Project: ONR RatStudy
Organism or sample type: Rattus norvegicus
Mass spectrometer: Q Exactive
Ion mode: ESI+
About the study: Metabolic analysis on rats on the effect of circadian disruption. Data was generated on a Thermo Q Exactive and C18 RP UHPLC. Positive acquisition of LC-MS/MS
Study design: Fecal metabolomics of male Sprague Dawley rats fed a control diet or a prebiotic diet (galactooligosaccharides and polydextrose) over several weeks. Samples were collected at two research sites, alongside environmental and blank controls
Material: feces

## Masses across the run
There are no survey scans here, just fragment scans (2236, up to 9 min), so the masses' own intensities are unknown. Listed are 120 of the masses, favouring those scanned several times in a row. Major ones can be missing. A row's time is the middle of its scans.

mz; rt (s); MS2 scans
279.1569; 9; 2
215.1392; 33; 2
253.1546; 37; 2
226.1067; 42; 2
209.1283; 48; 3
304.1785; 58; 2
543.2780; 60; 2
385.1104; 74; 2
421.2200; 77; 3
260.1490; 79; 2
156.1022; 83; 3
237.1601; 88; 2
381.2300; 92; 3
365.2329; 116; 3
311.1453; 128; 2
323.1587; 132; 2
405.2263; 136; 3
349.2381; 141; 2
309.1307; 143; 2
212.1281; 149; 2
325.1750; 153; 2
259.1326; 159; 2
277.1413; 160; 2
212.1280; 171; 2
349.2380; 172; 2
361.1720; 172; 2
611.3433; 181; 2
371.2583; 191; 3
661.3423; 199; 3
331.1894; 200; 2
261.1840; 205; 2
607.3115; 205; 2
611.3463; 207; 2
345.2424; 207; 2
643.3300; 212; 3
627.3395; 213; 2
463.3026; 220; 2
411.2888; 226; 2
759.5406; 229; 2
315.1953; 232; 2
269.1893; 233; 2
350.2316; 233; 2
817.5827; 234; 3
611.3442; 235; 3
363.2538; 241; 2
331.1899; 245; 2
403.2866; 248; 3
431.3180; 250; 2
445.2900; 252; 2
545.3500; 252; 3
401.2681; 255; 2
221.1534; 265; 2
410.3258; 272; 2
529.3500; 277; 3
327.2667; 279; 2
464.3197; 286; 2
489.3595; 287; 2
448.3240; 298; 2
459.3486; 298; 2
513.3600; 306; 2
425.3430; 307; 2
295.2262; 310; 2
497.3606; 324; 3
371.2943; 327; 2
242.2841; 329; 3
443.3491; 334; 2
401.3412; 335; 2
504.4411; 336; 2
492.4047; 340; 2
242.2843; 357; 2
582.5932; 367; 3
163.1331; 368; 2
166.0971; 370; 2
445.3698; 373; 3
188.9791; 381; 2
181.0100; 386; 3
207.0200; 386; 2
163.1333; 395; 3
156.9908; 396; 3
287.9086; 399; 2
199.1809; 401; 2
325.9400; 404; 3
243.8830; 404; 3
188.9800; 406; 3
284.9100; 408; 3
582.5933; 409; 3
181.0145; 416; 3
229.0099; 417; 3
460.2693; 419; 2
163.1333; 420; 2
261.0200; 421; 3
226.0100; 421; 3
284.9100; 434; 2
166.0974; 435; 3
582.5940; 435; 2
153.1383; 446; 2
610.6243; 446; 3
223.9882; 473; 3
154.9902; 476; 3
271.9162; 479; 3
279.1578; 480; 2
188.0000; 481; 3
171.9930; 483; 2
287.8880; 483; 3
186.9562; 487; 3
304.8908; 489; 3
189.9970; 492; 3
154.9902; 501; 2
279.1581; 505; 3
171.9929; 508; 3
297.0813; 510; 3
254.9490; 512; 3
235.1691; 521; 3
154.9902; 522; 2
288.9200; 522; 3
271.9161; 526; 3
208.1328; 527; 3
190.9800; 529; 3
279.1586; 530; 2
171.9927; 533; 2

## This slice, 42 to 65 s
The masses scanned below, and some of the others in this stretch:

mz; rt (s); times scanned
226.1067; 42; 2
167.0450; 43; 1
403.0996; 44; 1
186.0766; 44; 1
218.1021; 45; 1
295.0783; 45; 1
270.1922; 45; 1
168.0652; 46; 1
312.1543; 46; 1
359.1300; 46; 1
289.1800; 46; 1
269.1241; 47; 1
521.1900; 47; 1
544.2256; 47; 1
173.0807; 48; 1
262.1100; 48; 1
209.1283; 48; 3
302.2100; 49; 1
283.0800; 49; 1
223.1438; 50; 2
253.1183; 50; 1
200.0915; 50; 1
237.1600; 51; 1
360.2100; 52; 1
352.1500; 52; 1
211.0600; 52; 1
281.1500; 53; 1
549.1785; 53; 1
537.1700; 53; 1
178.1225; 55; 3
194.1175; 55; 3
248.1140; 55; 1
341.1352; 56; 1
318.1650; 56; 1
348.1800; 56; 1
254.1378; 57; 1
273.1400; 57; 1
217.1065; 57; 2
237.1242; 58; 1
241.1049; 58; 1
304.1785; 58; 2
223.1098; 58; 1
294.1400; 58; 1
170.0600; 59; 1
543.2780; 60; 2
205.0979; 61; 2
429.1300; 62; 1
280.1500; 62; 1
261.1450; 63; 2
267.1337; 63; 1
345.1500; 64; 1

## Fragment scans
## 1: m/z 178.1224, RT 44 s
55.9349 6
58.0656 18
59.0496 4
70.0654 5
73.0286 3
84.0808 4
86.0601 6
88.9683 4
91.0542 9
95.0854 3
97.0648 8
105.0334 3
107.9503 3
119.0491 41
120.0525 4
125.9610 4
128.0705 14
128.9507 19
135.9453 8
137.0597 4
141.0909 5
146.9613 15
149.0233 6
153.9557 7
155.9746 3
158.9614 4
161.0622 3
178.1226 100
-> [M]+ of C11H16NO; best candidate, uncertain: trimethyl(phenacyl)azanium, C[N+](C)(C)CC(=O)c1ccccc1.
Peak formulas, by exact mass:
  58.0656 C3H8N+
  59.0496 C3H7O+
  70.0654 C4H8N+
  84.0808 C5H10N+ (C6H6O lost)
  86.0601 C4H8NO+ (C7H8 lost)
  91.0542 C7H7+ (C4H9NO lost)
  95.0854 C7H11+ (C4H5NO lost)
  97.0648 C6H9O+ (C5H7N lost)
  105.0334 C7H5O+ (C4H11N lost)
  119.0491 C8H7O+ (C3H9N lost)
  178.1226 C11H16NO+ (precursor)
Possible structures for C11H16NO [M]+ (probability):
  trimethyl(phenacyl)azanium, C[N+](C)(C)CC(=O)c1ccccc1 58%
  none of these 42%

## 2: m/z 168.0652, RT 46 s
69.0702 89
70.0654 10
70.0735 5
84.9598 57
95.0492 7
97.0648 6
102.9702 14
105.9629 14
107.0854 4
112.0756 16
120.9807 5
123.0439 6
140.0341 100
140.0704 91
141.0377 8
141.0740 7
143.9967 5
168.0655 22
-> Composition C8H10NO3+; not identified further.
Peak formulas, by exact mass:
  69.0702 C5H9+ (C3HNO3 lost)
  70.0654 C4H8N+ (C4H2O3 lost)
  95.0492 C6H7O+ (C2H3NO2 lost)
  97.0648 C6H9O+ (C2HNO2 lost)
  112.0756 C6H10NO+ (C2O2 lost)
  123.0439 C7H7O2+ (CH3NO lost)
  140.0341 C6H6NO3+ (C2H4 lost)
  140.0704 C7H10NO2+ (CO lost)
  168.0655 C8H10NO3+ (precursor)

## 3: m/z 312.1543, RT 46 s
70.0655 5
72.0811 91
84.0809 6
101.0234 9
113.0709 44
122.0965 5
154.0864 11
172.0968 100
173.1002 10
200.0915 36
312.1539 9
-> C14H22N3O5+; most likely C14H21N3O5 as [M+H]+. No structure assigned.
Peak formulas, by exact mass:
  70.0655 C4H8N+
  72.0811 C4H10N+
  84.0809 C5H10N+
  101.0234 C4H5O3+
  113.0709 C5H9N2O+
  122.0965 C8H12N+
  154.0864 C8H12NO2+
  172.0968 C8H14NO3+
  200.0915 C9H14NO4+
  312.1539 C14H22N3O5+ (precursor)

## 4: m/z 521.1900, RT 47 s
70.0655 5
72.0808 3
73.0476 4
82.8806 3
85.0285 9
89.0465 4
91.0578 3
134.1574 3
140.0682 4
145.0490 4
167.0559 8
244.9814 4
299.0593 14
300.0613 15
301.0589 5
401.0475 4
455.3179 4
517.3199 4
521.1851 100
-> By mass alone: 85.0285 C4H5O2+, 72.0808 C4H10N+, 70.0655 C4H8N+. No confident formula. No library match.

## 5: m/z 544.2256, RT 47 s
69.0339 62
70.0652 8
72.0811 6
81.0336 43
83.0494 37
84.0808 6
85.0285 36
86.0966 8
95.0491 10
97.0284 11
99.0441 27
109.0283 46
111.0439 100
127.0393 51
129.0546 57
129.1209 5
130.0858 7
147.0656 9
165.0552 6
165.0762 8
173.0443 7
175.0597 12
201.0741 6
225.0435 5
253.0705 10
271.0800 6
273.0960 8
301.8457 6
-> By mass alone: 127.0393 C6H7O3+, 86.0966 C5H12N+, 85.0285 C4H5O2+, 84.0808 C5H10N+, 83.0494 C5H7O+, 72.0811 C4H10N+, 70.0652 C4H8N+, 69.0339 C4H5O+. Candidate ion formulas, none certain: C21H38NO15+ 0.26. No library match.

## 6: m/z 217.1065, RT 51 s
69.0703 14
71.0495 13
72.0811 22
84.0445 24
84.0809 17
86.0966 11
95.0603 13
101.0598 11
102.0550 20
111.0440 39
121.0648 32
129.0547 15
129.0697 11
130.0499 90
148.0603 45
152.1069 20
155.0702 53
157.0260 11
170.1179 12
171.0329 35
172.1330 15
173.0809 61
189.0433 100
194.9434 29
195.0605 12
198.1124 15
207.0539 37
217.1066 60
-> Best ion formula, uncertain: C9H14N4NaO+. This scan alone may not settle the call.

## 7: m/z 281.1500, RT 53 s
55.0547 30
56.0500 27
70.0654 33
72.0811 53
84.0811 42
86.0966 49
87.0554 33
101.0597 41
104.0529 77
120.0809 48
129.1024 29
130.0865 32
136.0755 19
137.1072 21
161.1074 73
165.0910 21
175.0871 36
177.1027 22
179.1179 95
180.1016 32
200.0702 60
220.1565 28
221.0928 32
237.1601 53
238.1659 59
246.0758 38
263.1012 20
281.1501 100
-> Best ion formula, uncertain: C14H21N2O4+. This scan alone may not settle the call.
Peak formulas, by exact mass:
  55.0547 C4H7+
  56.0500 C3H6N+
  70.0654 C4H8N+
  72.0811 C4H10N+
  84.0811 C5H10N+
  86.0966 C5H12N+
  87.0554 C3H7N2O+
  101.0597 C5H9O2+
  120.0809 C8H10N+
  129.1024 C6H13N2O+
  130.0865 C6H12NO2+
  136.0755 C8H10NO+
  137.1072 C8H13N2+
  161.1074 C10H13N2+
  165.0910 C10H13O2+
  175.0871 C10H11N2O+
  177.1027 C10H13N2O+
  179.1179 C10H15N2O+
  180.1016 C10H14NO2+
  200.0702 C12H10NO2+
  220.1565 C13H20N2O+•
  221.0928 C11H13N2O3+ (C3H8O lost)
  237.1601 C13H21N2O2+ (CO2 lost)
  281.1501 C14H21N2O4+ (precursor)

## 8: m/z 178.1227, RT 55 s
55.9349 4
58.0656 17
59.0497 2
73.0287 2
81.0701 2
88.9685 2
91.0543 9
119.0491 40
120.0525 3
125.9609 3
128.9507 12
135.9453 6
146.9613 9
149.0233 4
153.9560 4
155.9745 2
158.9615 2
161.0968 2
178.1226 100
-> [M]+ of C11H16NO; best candidate, uncertain: trimethyl(phenacyl)azanium, C[N+](C)(C)CC(=O)c1ccccc1.
Peak formulas, by exact mass:
  58.0656 C3H8N+
  59.0497 C3H7O+
  81.0701 C6H9+ (C5H7NO lost)
  91.0543 C7H7+ (C4H9NO lost)
  119.0491 C8H7O+ (C3H9N lost)
  161.0968 C11H13O+ (NH3 lost)
  178.1226 C11H16NO+ (precursor)
Possible structures for C11H16NO [M]+ (probability):
  trimethyl(phenacyl)azanium, C[N+](C)(C)CC(=O)c1ccccc1 61%
  none of these 39%

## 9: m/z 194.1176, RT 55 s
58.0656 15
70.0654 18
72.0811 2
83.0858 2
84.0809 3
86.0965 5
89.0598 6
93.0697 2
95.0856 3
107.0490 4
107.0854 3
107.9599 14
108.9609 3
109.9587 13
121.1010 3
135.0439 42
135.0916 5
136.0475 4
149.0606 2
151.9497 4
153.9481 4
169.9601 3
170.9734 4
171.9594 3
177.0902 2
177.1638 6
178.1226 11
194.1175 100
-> C11H16NO2+; most likely C11H15NO2 as [M+H]+. No structure assigned.
Peak formulas, by exact mass:
  58.0656 C3H8N+
  70.0654 C4H8N+
  72.0811 C4H10N+
  83.0858 C6H11+
  84.0809 C5H10N+
  86.0965 C5H12N+
  93.0697 C7H9+
  95.0856 C7H11+ (C4H5NO2 lost)
  107.0490 C7H7O+ (C4H9NO lost)
  107.0854 C8H11+ (C3H5NO2 lost)
  135.0439 C8H7O2+ (C3H9N lost)
  149.0606 C9H9O2+ (C2H7N lost)
  177.0902 C11H13O2+ (NH3 lost)
  194.1175 C11H16NO2+ (precursor)

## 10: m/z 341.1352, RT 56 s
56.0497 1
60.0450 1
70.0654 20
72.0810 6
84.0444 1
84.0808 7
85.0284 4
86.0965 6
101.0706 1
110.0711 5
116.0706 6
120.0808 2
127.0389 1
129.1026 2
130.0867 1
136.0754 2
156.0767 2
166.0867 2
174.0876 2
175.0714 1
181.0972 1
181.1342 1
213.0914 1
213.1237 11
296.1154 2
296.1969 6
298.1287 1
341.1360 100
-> By mass alone: 130.0867 C6H12NO2+, 129.1026 C6H13N2O+, 120.0808 C8H10N+, 116.0706 C5H10NO2+, 101.0706 C4H9N2O+, 86.0965 C5H12N+, 85.0284 C4H5O2+, 84.0808 C5H10N+, 84.0444 C4H6NO+, 72.0810 C4H10N+, 70.0654 C4H8N+, 60.0450 C2H6NO+, 56.0497 C3H6N+. Candidate ion formulas, none certain: C16H17N6O3+ 0.18. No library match.

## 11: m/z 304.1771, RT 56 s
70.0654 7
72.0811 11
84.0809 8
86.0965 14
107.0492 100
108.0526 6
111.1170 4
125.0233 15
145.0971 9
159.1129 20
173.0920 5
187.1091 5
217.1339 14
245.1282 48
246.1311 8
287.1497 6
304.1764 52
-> [M+H]+ of C15H21N5O2; a weak lead is N=C(N)NCCCC1NC(=O)C(Cc2ccccc2)NC1=O or something close to it.
Peak formulas, by exact mass:
  70.0654 C4H8N+
  72.0811 C4H10N+
  84.0809 C5H10N+
  86.0965 C5H12N+
  107.0492 C7H7O+
  111.1170 C8H15+
  145.0971 C6H13N2O2+
  159.1129 C7H15N2O2+
  217.1339 C13H17N2O+ (C2H5N3O lost)
  245.1282 C14H17N2O2+ (CH5N3 lost)
  287.1497 C15H19N4O2+ (NH3 lost)
  304.1764 C15H22N5O2+ (precursor)
Possible structures for C15H21N5O2 [M+H]+ (probability):
  N=C(N)NCCCC1NC(=O)C(Cc2ccccc2)NC1=O 26%
  none of these 74%

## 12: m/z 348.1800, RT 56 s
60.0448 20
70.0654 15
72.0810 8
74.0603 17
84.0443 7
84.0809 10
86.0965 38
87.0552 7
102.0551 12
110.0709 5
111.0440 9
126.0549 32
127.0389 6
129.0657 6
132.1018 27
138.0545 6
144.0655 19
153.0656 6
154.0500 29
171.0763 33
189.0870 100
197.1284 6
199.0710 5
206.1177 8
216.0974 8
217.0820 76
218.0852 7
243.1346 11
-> By mass alone: 171.0763 C7H11N2O3+, 144.0655 C6H10NO3+, 129.0657 C5H9N2O2+, 110.0709 C5H8N3+, 102.0551 C4H8NO2+, 87.0552 C3H7N2O+, 86.0965 C5H12N+, 84.0809 C5H10N+, 84.0443 C4H6NO+, 74.0603 C3H8NO+, 72.0810 C4H10N+, 70.0654 C4H8N+, 60.0448 C2H6NO+. No confident formula. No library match.

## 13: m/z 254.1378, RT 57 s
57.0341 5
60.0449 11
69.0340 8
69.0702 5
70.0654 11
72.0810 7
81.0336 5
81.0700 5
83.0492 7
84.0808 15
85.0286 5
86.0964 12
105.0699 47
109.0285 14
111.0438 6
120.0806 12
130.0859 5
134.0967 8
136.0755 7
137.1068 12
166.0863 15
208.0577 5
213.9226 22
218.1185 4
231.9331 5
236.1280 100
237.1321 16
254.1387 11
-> C13H20NO4+; most likely C13H19NO4 as [M+H]+. No structure assigned.
Peak formulas, by exact mass:
  57.0341 C3H5O+
  60.0449 C2H6NO+
  69.0340 C4H5O+
  69.0702 C5H9+
  70.0654 C4H8N+
  72.0810 C4H10N+
  81.0336 C5H5O+
  81.0700 C6H9+
  83.0492 C5H7O+
  84.0808 C5H10N+
  85.0286 C4H5O2+
  86.0964 C5H12N+
  105.0699 C8H9+
  109.0285 C6H5O2+
  111.0438 C6H7O2+
  120.0806 C8H10N+
  130.0859 C6H12NO2+
  134.0967 C9H12N+
  136.0755 C8H10NO+
  166.0863 C9H12NO2+ (C4H8O2 lost)
  218.1185 C13H16NO2+ (2 H2O lost)
  236.1280 C13H18NO3+ (H2O lost)
  254.1387 C13H20NO4+ (precursor)

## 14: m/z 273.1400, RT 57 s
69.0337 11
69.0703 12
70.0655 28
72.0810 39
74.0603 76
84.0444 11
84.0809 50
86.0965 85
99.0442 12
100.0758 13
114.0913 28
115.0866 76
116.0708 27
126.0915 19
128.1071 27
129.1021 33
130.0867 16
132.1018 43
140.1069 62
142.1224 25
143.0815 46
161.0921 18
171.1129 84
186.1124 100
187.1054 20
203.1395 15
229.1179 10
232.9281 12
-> By mass alone: 130.0867 C6H12NO2+, 116.0708 C5H10NO2+, 115.0866 C5H11N2O+, 86.0965 C5H12N+, 84.0809 C5H10N+, 74.0603 C3H8NO+, 72.0810 C4H10N+, 70.0655 C4H8N+, 69.0703 C5H9+, 69.0337 C4H5O+. No confident formula. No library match.

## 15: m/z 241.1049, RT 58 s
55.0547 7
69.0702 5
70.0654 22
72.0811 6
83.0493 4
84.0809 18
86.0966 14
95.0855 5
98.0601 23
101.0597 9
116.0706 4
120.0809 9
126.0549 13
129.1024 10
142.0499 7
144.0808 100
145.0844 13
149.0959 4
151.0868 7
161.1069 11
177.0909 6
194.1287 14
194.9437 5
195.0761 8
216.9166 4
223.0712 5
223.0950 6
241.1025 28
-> By mass alone: 161.1069 C10H13N2+, 151.0868 C8H11N2O+, 144.0808 C10H10N+, 129.1024 C6H13N2O+, 120.0809 C8H10N+, 95.0855 C7H11+, 86.0966 C5H12N+, 84.0809 C5H10N+, 72.0811 C4H10N+, 70.0654 C4H8N+, 69.0702 C5H9+, 55.0547 C4H7+. No confident formula. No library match.

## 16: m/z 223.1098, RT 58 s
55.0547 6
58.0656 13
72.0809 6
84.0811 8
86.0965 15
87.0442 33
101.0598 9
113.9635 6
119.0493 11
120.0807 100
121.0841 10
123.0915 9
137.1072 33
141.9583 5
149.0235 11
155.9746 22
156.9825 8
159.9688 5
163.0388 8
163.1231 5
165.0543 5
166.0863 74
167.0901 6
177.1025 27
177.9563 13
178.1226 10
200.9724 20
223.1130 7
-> By mass alone: 87.0442 C4H7O2+, 86.0965 C5H12N+, 84.0811 C5H10N+, 72.0809 C4H10N+, 58.0656 C3H8N+, 55.0547 C4H7+. No confident formula. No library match.

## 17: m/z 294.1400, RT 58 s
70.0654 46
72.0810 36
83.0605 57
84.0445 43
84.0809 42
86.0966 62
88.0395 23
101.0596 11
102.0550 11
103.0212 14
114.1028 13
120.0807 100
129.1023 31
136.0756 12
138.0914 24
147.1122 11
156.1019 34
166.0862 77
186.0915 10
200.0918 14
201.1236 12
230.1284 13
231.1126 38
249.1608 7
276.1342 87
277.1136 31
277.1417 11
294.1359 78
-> Mass differences fit NH3 to 277.1136. By mass alone: 147.1122 C6H15N2O2+, 88.0395 C3H6NO2+, 86.0966 C5H12N+, 84.0809 C5H10N+, 84.0445 C4H6NO+, 83.0605 C4H7N2+, 72.0810 C4H10N+, 70.0654 C4H8N+. No confident formula. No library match.

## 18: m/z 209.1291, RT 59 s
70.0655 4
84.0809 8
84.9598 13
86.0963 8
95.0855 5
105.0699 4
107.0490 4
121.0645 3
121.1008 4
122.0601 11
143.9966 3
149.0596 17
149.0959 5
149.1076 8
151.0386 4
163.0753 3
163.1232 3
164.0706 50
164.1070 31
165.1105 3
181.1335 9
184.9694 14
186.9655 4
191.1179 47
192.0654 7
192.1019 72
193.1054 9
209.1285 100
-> Best ion formula, uncertain: C11H17N2O2+. This scan alone may not settle the call.
Peak formulas, by exact mass:
  70.0655 C4H8N+
  84.0809 C5H10N+
  86.0963 C5H12N+
  95.0855 C7H11+
  105.0699 C8H9+
  107.0490 C7H7O+
  121.0645 C8H9O+ (C3H8N2O lost)
  122.0601 C7H8NO+ (C4H9NO lost)
  149.0596 C9H9O2+ (C2H8N2 lost)
  149.0959 C10H13O+ (CH4N2O lost)
  149.1076 C9H13N2+ (C2H4O2 lost)
  163.0753 C10H11O2+ (CH6N2 lost)
  163.1232 C10H15N2+ (CH2O2 lost)
  164.0706 C9H10NO2+ (C2H7N lost)
  164.1070 C10H14NO+ (CH3NO lost)
  181.1335 C10H17N2O+ (CO lost)
  191.1179 C11H15N2O+ (H2O lost)
  192.1019 C11H14NO2+ (NH3 lost)
  209.1285 C11H17N2O2+ (precursor)

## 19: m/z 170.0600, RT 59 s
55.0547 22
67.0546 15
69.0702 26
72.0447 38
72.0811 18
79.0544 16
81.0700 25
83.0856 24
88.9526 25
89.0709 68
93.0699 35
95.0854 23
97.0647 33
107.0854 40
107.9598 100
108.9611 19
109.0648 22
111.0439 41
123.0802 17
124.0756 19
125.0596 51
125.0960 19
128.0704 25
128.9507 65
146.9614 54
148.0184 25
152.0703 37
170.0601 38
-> Composition C11H8NO+; not identified further. This ion alone may not settle the call. Much of the strong signal is not assigned to this ion.

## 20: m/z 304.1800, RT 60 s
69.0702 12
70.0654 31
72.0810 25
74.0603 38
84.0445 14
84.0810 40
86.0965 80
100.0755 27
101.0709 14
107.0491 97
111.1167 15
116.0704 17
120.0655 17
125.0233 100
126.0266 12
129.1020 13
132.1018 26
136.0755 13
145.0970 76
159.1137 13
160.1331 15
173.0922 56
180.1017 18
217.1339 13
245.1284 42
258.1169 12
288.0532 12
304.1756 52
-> By mass alone: 145.0970 C6H13N2O2+, 116.0704 C5H10NO2+, 111.1167 C8H15+, 101.0709 C4H9N2O+, 86.0965 C5H12N+, 84.0810 C5H10N+, 84.0445 C4H6NO+, 74.0603 C3H8NO+, 72.0810 C4H10N+, 70.0654 C4H8N+, 69.0702 C5H9+. No confident formula. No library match.

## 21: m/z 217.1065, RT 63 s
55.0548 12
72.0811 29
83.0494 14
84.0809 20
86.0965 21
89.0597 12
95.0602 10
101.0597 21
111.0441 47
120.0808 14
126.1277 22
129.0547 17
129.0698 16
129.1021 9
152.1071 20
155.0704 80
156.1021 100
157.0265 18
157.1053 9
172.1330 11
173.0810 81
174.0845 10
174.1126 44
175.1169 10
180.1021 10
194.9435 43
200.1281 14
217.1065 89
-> Best ion formula, uncertain: C9H14N4NaO+.

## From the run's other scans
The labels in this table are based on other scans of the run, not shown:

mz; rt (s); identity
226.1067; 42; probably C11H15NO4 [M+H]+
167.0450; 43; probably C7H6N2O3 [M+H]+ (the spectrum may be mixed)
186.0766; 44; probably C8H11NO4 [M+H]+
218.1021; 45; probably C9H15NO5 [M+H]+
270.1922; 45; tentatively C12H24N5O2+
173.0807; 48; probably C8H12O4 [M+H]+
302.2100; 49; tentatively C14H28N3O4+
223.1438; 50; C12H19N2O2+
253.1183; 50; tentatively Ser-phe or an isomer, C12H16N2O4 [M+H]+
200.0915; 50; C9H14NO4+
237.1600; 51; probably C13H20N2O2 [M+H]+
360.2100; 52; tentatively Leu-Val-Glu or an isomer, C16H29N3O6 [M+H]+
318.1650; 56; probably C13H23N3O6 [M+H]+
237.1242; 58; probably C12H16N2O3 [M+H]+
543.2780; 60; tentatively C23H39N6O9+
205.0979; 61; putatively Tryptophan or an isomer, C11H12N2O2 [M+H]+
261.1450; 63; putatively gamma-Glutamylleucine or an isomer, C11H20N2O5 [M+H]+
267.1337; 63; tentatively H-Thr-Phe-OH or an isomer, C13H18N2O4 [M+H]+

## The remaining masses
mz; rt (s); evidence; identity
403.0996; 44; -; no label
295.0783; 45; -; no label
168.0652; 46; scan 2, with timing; probably [M+H-H2O]+ of the molecule that gives 186.0766 (C8H11NO4)
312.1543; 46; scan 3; probably C14H21N3O5 [M+H]+
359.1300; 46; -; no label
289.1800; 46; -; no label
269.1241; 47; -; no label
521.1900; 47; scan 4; no label
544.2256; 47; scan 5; no label
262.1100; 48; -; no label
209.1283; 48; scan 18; tentatively C11H17N2O2+
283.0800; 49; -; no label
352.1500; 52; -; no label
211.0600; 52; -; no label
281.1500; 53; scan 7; tentatively C14H21N2O4+
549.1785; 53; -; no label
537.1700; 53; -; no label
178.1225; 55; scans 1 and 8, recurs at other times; tentatively trimethyl(phenacyl)azanium, C11H16NO [M]+ (perhaps background, or a peak's tail)
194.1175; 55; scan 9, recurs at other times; probably C11H15NO2 [M+H]+ (perhaps background, or a peak's tail)
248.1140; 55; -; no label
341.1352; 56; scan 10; no label
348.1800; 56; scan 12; no label
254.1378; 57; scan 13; probably C13H19NO4 [M+H]+
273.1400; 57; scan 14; no label
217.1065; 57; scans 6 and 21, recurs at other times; tentatively C9H14N4NaO+ (perhaps background, or a peak's tail)
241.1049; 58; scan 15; no label
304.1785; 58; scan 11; tentatively N=C(N)NCCCC1NC(=O)C(Cc2ccccc2)NC1=O or an isomer, C15H21N5O2 [M+H]+
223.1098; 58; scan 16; no label
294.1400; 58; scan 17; no label
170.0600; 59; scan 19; probably C11H8NO+ (the spectrum may be mixed)
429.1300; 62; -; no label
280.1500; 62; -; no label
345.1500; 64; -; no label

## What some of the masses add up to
- At 44 s, 2 masses probably come from one molecule, C8H11NO4: 186.0766 [M+H]+ and 168.0652 [M+H-H2O]+.